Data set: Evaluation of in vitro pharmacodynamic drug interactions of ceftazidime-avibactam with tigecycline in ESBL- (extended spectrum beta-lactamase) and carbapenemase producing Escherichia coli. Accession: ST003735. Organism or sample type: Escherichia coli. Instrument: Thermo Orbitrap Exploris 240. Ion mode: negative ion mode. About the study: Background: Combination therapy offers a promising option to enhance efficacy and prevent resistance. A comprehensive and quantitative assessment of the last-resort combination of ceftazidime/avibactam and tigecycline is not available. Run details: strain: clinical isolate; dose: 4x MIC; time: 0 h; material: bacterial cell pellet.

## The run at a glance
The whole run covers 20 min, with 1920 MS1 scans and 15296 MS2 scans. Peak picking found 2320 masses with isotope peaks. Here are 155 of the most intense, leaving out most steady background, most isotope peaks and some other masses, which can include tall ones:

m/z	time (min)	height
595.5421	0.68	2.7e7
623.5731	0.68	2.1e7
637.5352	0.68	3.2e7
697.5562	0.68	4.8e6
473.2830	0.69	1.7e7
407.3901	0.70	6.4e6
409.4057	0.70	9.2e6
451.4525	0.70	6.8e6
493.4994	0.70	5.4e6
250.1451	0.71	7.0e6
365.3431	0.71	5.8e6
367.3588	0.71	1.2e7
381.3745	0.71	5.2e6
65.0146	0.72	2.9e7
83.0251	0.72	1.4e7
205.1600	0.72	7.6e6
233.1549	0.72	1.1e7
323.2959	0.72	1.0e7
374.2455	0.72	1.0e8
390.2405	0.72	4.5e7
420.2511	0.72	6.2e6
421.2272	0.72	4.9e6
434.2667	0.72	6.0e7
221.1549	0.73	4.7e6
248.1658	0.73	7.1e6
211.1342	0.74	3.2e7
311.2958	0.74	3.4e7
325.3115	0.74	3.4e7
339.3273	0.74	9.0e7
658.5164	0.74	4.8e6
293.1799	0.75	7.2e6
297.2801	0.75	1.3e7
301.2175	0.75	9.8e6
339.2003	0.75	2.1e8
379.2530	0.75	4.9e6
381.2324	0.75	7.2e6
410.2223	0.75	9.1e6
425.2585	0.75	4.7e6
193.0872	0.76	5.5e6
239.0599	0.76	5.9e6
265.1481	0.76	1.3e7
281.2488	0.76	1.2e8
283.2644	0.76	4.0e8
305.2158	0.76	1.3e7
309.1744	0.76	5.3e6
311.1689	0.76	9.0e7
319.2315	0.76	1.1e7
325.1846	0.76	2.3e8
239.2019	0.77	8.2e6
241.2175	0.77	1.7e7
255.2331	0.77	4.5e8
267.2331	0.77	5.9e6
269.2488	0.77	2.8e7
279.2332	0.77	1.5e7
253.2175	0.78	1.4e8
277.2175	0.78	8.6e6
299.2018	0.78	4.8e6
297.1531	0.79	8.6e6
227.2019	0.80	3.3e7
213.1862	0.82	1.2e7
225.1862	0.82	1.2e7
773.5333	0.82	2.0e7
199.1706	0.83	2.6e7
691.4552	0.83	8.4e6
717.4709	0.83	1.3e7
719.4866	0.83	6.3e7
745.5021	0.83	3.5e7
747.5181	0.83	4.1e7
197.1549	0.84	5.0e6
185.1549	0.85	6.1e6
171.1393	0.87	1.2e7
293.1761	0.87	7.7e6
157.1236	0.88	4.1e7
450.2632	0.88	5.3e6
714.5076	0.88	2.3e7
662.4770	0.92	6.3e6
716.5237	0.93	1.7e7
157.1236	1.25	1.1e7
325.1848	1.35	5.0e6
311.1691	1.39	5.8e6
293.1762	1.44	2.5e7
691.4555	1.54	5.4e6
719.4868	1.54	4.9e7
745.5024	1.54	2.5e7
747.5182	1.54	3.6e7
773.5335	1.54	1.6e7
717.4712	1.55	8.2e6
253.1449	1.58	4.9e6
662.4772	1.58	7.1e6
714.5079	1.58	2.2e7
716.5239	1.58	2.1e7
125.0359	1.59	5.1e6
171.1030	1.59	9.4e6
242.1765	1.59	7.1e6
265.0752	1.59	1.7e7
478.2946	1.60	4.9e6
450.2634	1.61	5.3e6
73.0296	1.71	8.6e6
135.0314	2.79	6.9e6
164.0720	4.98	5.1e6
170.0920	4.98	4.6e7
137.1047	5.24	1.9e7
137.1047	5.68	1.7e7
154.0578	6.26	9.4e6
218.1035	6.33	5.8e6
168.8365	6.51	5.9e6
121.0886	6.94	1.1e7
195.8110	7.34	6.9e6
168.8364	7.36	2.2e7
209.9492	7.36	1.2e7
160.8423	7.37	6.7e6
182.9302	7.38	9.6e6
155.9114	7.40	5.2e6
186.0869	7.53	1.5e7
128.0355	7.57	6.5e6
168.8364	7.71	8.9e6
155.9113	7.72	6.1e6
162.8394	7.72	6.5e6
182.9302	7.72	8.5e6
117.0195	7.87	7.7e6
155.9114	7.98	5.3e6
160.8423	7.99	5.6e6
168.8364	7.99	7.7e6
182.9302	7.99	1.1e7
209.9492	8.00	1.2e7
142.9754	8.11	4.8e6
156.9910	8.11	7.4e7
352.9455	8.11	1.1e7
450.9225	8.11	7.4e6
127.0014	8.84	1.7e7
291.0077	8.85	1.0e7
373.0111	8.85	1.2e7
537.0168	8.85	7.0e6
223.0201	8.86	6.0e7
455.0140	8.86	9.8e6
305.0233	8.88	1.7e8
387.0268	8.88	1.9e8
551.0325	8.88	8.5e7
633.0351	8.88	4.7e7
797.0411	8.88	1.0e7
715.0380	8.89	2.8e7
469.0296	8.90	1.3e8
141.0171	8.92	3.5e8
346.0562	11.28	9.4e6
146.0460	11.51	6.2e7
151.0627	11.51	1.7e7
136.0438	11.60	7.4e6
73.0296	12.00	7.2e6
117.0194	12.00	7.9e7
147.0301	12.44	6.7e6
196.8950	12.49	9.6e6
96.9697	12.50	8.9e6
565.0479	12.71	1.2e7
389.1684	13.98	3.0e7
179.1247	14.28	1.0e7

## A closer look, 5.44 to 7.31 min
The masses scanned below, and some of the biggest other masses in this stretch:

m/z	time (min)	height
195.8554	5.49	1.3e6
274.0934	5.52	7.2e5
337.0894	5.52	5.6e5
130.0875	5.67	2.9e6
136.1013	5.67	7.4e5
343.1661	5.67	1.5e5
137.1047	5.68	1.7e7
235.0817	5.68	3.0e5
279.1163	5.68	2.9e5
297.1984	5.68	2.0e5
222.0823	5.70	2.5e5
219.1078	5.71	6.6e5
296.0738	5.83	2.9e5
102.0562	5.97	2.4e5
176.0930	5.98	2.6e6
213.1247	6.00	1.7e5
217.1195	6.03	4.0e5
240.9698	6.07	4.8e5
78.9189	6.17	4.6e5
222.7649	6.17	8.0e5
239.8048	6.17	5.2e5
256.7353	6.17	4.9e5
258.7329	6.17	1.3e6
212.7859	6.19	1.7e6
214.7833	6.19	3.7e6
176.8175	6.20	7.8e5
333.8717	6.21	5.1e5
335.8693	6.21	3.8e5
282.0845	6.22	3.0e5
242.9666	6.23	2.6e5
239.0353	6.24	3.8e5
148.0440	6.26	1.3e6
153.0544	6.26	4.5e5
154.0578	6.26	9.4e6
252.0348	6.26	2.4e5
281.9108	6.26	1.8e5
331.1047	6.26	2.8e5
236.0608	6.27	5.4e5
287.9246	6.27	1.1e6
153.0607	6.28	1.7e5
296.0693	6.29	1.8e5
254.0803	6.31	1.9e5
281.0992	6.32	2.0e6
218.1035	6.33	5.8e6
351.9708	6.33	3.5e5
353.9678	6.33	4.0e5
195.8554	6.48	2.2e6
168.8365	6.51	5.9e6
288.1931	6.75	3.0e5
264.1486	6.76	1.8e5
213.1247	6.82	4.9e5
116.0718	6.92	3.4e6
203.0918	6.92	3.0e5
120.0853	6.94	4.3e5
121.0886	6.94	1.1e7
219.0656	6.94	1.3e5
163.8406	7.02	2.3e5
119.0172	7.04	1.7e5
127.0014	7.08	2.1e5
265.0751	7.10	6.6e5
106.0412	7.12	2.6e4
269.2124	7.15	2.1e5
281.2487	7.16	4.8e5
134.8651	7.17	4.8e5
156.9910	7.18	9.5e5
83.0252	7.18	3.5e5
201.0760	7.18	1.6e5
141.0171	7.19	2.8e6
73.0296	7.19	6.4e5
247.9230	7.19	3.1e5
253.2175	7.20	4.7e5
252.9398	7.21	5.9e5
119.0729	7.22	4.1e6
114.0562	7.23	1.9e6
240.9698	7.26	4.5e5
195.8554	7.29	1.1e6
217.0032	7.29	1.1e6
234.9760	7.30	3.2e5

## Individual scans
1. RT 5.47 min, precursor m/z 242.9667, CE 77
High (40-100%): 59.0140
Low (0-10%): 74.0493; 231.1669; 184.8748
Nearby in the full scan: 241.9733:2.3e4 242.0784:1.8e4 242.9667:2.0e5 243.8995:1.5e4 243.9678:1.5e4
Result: Tentative composition C9H8BrO3-. A better scan would help confirm this. Confidence 0.70.
Possible structures for C9H9BrO3 [M-H]- (probability): (3-bromo-4-hydroxyphenyl)methyl acetate, CC(=O)OCc1ccc(O)c(Br)c1: 14%; not listed: 86%
Peak formulas, by exact mass: 59.0140: C2H3O2-

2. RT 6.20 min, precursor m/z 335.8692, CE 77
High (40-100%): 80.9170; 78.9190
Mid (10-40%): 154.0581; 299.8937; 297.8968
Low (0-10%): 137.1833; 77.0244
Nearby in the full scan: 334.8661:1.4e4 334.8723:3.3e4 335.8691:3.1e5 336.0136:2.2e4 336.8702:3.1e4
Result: Reads as inorganic or metal-containing ion. Confidence 0.65.

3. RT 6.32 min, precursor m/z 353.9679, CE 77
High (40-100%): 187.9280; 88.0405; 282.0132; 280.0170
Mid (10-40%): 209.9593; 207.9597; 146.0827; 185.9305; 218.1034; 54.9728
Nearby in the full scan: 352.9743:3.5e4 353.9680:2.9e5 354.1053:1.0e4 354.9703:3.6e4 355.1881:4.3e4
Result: No confident formula. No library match.

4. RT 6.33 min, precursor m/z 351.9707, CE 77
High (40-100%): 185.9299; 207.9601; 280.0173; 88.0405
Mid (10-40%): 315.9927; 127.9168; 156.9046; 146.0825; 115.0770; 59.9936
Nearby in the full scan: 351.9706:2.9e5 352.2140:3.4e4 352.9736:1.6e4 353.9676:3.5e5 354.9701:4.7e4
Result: Reads as inorganic or metal-containing ion. A better scan would help confirm this. Confidence 0.78.

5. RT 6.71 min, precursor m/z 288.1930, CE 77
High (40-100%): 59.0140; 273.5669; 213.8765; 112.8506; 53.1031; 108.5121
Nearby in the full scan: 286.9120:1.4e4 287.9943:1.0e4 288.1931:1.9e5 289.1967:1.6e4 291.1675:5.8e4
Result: Tentative composition C13H26N3O4-. A better scan would help confirm this. Much of the strong signal is not assigned to this ion.

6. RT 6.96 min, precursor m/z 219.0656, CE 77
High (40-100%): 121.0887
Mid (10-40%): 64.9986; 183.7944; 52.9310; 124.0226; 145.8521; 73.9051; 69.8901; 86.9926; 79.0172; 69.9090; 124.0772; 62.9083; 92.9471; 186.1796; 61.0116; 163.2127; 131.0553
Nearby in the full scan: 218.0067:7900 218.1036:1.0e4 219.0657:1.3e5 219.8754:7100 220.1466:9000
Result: Losses from the precursor: H3PO4 to 121.0887. No confident formula. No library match.

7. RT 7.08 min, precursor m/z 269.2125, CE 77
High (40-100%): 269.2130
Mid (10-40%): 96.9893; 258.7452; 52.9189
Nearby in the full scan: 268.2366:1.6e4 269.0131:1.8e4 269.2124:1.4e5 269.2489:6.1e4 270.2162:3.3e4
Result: Tentative composition C16H29O3-. A better scan would help confirm this.

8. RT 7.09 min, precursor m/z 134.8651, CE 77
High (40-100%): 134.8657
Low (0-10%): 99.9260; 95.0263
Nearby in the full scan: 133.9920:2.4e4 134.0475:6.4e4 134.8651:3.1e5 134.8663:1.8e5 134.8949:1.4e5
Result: Reads as inorganic or metal-containing ion. A better scan would help confirm this. Confidence 0.78. The spectrum may be mixed.

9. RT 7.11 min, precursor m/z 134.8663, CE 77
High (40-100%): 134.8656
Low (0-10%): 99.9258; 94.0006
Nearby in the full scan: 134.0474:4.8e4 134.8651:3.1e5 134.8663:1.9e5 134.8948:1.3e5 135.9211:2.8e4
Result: Reads as inorganic or metal-containing ion. A better scan would help confirm this. Confidence 0.78. The spectrum may be mixed.

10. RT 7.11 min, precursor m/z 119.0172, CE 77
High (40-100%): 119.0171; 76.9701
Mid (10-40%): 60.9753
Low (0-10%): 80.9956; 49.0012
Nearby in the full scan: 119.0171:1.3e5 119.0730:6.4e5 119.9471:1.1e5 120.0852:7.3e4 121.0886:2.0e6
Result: Tentative composition C4H7O2S-. Confidence 0.89. The spectrum may be mixed.
Possible structures for C4H8O2S [M-H]- (probability): Allyl methyl sulfone, C=CCS(C)(=O)=O: 14%; not listed: 86%
Peak formulas, by exact mass: 60.9753: CHOS- (C3H6O lost); 76.9701: CHO2S- (C3H6 lost); 119.0171: precursor

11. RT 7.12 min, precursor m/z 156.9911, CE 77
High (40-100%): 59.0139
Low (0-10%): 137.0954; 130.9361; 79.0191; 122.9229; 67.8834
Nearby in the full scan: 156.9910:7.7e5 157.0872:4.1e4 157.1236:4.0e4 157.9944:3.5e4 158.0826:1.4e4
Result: Losses from the precursor: H3PO4 to 59.0139. No confident formula. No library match.

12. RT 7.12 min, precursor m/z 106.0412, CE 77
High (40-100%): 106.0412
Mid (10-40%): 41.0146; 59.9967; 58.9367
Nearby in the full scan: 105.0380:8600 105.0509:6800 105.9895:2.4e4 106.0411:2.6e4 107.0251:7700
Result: The ion is C5H4N3-.

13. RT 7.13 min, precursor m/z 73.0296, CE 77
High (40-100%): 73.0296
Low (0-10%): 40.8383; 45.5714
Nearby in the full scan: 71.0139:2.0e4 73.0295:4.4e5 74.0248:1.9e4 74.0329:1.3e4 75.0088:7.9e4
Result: The ion is C3H5O2-. A better scan would help confirm this.

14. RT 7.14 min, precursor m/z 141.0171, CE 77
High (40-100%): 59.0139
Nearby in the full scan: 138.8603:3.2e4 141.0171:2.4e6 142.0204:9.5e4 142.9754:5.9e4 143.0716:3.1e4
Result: Tentative composition C4H6NaO4-. Another ion of the same compound would help confirm this. Confidence 0.85.
Peak formulas, by exact mass: 59.0139: C2H3O2- (C2H3NaO2 lost)

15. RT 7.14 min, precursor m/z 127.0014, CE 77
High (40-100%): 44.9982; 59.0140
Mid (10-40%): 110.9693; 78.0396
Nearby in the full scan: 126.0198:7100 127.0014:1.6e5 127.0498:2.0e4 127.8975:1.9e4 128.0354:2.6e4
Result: Reads as salt cluster ion (C3H4O4Na-). Confidence 0.97.

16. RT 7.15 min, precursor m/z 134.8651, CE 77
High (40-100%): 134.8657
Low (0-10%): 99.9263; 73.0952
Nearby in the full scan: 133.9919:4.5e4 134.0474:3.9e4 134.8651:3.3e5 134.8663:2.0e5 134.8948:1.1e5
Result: Reads as inorganic or metal-containing ion. A better scan would help confirm this. Confidence 0.78. The spectrum may be mixed.

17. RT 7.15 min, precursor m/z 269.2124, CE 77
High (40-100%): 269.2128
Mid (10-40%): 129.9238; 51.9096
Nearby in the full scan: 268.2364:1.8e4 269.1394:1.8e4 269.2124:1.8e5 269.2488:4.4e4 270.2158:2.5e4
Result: Tentative composition C16H29O3-. A better scan would help confirm this.

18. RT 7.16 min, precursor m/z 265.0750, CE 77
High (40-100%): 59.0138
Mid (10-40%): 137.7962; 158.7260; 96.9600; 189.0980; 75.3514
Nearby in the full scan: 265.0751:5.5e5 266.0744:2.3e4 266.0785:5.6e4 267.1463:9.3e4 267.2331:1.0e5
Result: Tentative composition C10H17O6S-. Confidence 0.81.
Peak formulas, by exact mass: 59.0138: C2H3O2-; 96.9600: HO4S-

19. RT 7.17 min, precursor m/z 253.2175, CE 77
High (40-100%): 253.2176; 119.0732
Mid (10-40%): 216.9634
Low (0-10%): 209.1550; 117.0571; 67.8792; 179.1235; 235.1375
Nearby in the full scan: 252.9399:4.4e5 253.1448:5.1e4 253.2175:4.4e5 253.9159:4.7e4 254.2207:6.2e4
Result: Tentative composition C16H29O2-. The spectrum may be mixed.

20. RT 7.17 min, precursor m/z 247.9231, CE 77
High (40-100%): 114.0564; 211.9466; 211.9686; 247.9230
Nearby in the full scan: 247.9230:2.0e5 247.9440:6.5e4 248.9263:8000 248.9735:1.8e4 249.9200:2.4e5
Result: Reads as inorganic or metal-containing ion. A better scan would help confirm this. Confidence 0.78.

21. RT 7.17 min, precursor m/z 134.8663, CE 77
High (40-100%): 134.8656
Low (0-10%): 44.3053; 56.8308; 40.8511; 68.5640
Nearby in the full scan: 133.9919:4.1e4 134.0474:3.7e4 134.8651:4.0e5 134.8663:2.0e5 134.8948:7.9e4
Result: Reads as inorganic or metal-containing ion. A better scan would help confirm this. Confidence 0.78.

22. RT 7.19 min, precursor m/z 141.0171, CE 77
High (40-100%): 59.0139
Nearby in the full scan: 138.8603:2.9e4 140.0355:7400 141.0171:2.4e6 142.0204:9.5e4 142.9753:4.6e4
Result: Tentative composition C4H6NaO4-. Another ion of the same compound would help confirm this. Confidence 0.85.
Peak formulas, by exact mass: 59.0139: C2H3O2- (C2H3NaO2 lost)

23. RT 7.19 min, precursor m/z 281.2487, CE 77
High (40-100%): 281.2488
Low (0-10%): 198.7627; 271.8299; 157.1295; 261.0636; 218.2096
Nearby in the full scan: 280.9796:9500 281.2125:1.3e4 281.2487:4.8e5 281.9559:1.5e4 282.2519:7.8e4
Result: The ion is C18H33O2-.

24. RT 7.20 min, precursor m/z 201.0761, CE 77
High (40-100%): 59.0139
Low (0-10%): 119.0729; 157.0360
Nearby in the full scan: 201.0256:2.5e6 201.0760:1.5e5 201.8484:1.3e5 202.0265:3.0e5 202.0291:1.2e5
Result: Tentative composition C9H13O5-. Confidence 0.60. The spectrum may be mixed.
Peak formulas, by exact mass: 59.0139: C2H3O2-

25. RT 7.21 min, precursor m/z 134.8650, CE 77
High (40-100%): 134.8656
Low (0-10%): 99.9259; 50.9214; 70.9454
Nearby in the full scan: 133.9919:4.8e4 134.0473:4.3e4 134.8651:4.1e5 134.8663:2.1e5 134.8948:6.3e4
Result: Reads as inorganic or metal-containing ion. A better scan would help confirm this. Confidence 0.78.

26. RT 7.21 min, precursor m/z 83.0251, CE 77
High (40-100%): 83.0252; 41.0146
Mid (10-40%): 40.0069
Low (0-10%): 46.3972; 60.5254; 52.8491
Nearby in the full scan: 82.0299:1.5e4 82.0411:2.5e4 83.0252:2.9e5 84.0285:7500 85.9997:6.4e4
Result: Ion C3H3N2O-, likely [M-H]- of C3H4N2O; structure open. Confidence 0.98.
Possible structures for C3H4N2O [M-H]- (probability): N-cyanoacetamide, CC(=O)NC#N: 45%; not listed: 55%

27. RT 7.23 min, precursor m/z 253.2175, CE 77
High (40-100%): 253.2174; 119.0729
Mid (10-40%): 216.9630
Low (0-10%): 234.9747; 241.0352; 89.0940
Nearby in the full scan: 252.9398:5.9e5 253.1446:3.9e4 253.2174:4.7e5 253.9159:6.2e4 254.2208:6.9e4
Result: Tentative composition C16H29O2-. The spectrum may be mixed.

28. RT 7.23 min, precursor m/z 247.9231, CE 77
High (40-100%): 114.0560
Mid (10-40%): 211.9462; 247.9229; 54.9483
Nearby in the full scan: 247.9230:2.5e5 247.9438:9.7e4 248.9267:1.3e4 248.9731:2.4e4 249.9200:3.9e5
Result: Reads as inorganic or metal-containing ion. A better scan would help confirm this. Confidence 0.78.

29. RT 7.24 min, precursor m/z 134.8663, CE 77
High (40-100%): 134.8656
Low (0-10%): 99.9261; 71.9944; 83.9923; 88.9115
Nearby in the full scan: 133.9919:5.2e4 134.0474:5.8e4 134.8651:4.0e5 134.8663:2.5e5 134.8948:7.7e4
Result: Reads as inorganic or metal-containing ion. A better scan would help confirm this. Confidence 0.78.

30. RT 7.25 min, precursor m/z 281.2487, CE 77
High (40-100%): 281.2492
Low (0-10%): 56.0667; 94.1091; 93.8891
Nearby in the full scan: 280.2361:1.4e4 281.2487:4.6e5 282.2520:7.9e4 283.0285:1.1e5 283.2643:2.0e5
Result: The ion is C18H33O2-.

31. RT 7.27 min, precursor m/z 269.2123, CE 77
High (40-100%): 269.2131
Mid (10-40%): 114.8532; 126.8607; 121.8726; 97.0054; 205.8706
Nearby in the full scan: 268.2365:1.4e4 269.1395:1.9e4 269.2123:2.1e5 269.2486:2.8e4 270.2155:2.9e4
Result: The ion is C16H29O3-. May be an in-source fragment.

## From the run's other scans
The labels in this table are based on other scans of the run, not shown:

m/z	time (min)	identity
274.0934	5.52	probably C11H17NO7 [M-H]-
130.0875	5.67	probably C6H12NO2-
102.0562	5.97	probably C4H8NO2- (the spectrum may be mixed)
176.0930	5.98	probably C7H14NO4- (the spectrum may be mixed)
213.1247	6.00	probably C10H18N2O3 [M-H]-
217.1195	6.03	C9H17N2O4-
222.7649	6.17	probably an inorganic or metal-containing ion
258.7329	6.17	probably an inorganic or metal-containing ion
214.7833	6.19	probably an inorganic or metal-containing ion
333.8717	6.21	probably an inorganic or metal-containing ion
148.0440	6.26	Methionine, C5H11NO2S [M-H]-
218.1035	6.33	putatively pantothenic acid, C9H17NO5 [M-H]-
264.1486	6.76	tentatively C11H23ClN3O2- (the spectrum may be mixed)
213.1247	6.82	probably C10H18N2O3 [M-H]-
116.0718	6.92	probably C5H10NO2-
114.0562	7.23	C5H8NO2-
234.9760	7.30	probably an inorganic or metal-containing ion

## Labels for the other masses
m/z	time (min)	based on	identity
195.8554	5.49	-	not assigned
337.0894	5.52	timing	probably [M+NO3]- of the molecule that gives 274.0934 (C11H17NO7)
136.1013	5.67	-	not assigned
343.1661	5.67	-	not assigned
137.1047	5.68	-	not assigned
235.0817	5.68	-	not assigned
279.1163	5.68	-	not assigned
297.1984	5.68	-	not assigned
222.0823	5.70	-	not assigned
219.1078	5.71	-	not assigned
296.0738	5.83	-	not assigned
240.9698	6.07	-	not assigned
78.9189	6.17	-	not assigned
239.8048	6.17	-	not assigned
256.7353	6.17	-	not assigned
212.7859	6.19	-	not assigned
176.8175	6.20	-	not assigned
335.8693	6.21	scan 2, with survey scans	probably an isotope peak of 333.8717
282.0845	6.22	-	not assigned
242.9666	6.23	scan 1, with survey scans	probably an isotope peak of 240.9698, and not the ion that its scan alone suggests
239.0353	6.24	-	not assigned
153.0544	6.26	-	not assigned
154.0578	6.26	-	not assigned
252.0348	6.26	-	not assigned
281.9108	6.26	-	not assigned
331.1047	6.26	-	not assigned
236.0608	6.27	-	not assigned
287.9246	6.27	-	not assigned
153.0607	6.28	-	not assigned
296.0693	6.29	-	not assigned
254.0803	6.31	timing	probably [M+Cl]- of the molecule that gives 218.1035 (putatively pantothenic acid)
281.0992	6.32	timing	probably [M+NO3]- of the molecule that gives 218.1035 (putatively pantothenic acid)
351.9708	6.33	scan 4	probably an inorganic or metal-containing ion
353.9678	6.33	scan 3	not assigned
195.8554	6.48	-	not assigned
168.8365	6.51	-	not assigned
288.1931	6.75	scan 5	tentatively C13H26N3O4- (the spectrum may be mixed)
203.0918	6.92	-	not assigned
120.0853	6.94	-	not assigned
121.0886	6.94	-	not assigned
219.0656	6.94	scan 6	not assigned
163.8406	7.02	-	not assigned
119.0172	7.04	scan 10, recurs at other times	tentatively C4H7O2S- (the spectrum may be mixed) (perhaps background, or a peak's tail)
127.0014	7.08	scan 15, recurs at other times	probably a salt cluster ion (perhaps background, or a peak's tail)
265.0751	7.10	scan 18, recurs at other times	tentatively C10H17O6S- (perhaps background, or a peak's tail)
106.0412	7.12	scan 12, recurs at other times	probably C5H4N3- (perhaps background, or a peak's tail)
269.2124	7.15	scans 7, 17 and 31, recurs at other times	tentatively C16H29O3- (perhaps background, or a peak's tail)
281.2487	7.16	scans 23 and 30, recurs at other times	probably C18H33O2- (perhaps background, or a peak's tail)
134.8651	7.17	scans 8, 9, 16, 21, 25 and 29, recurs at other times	probably an inorganic or metal-containing ion (perhaps background, or a peak's tail)
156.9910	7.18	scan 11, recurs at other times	not assigned (perhaps background, or a peak's tail)
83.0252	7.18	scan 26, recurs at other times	probably C3H4N2O [M-H]- (perhaps background, or a peak's tail)
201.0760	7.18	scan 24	tentatively C9H13O5- (the spectrum may be mixed)
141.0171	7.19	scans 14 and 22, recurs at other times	tentatively C4H6NaO4- (perhaps background, or a peak's tail)
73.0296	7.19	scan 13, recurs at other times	probably C3H5O2- (perhaps background, or a peak's tail)
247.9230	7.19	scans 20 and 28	probably an inorganic or metal-containing ion
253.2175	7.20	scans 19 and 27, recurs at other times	tentatively C16H29O2- (the spectrum may be mixed) (perhaps background, or a peak's tail)
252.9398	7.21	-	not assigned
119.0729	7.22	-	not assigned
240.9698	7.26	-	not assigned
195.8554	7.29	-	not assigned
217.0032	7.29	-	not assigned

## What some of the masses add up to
- At 5.52 min, 2 masses probably come from one molecule, C11H17NO7: 274.0934 [M-H]- and 337.0894 [M+NO3]-.
- At 6.33 min, 3 masses probably come from one molecule, putatively pantothenic acid (C9H17NO5): 218.1035 [M-H]-, 254.0803 [M+Cl]- and 281.0992 [M+NO3]-.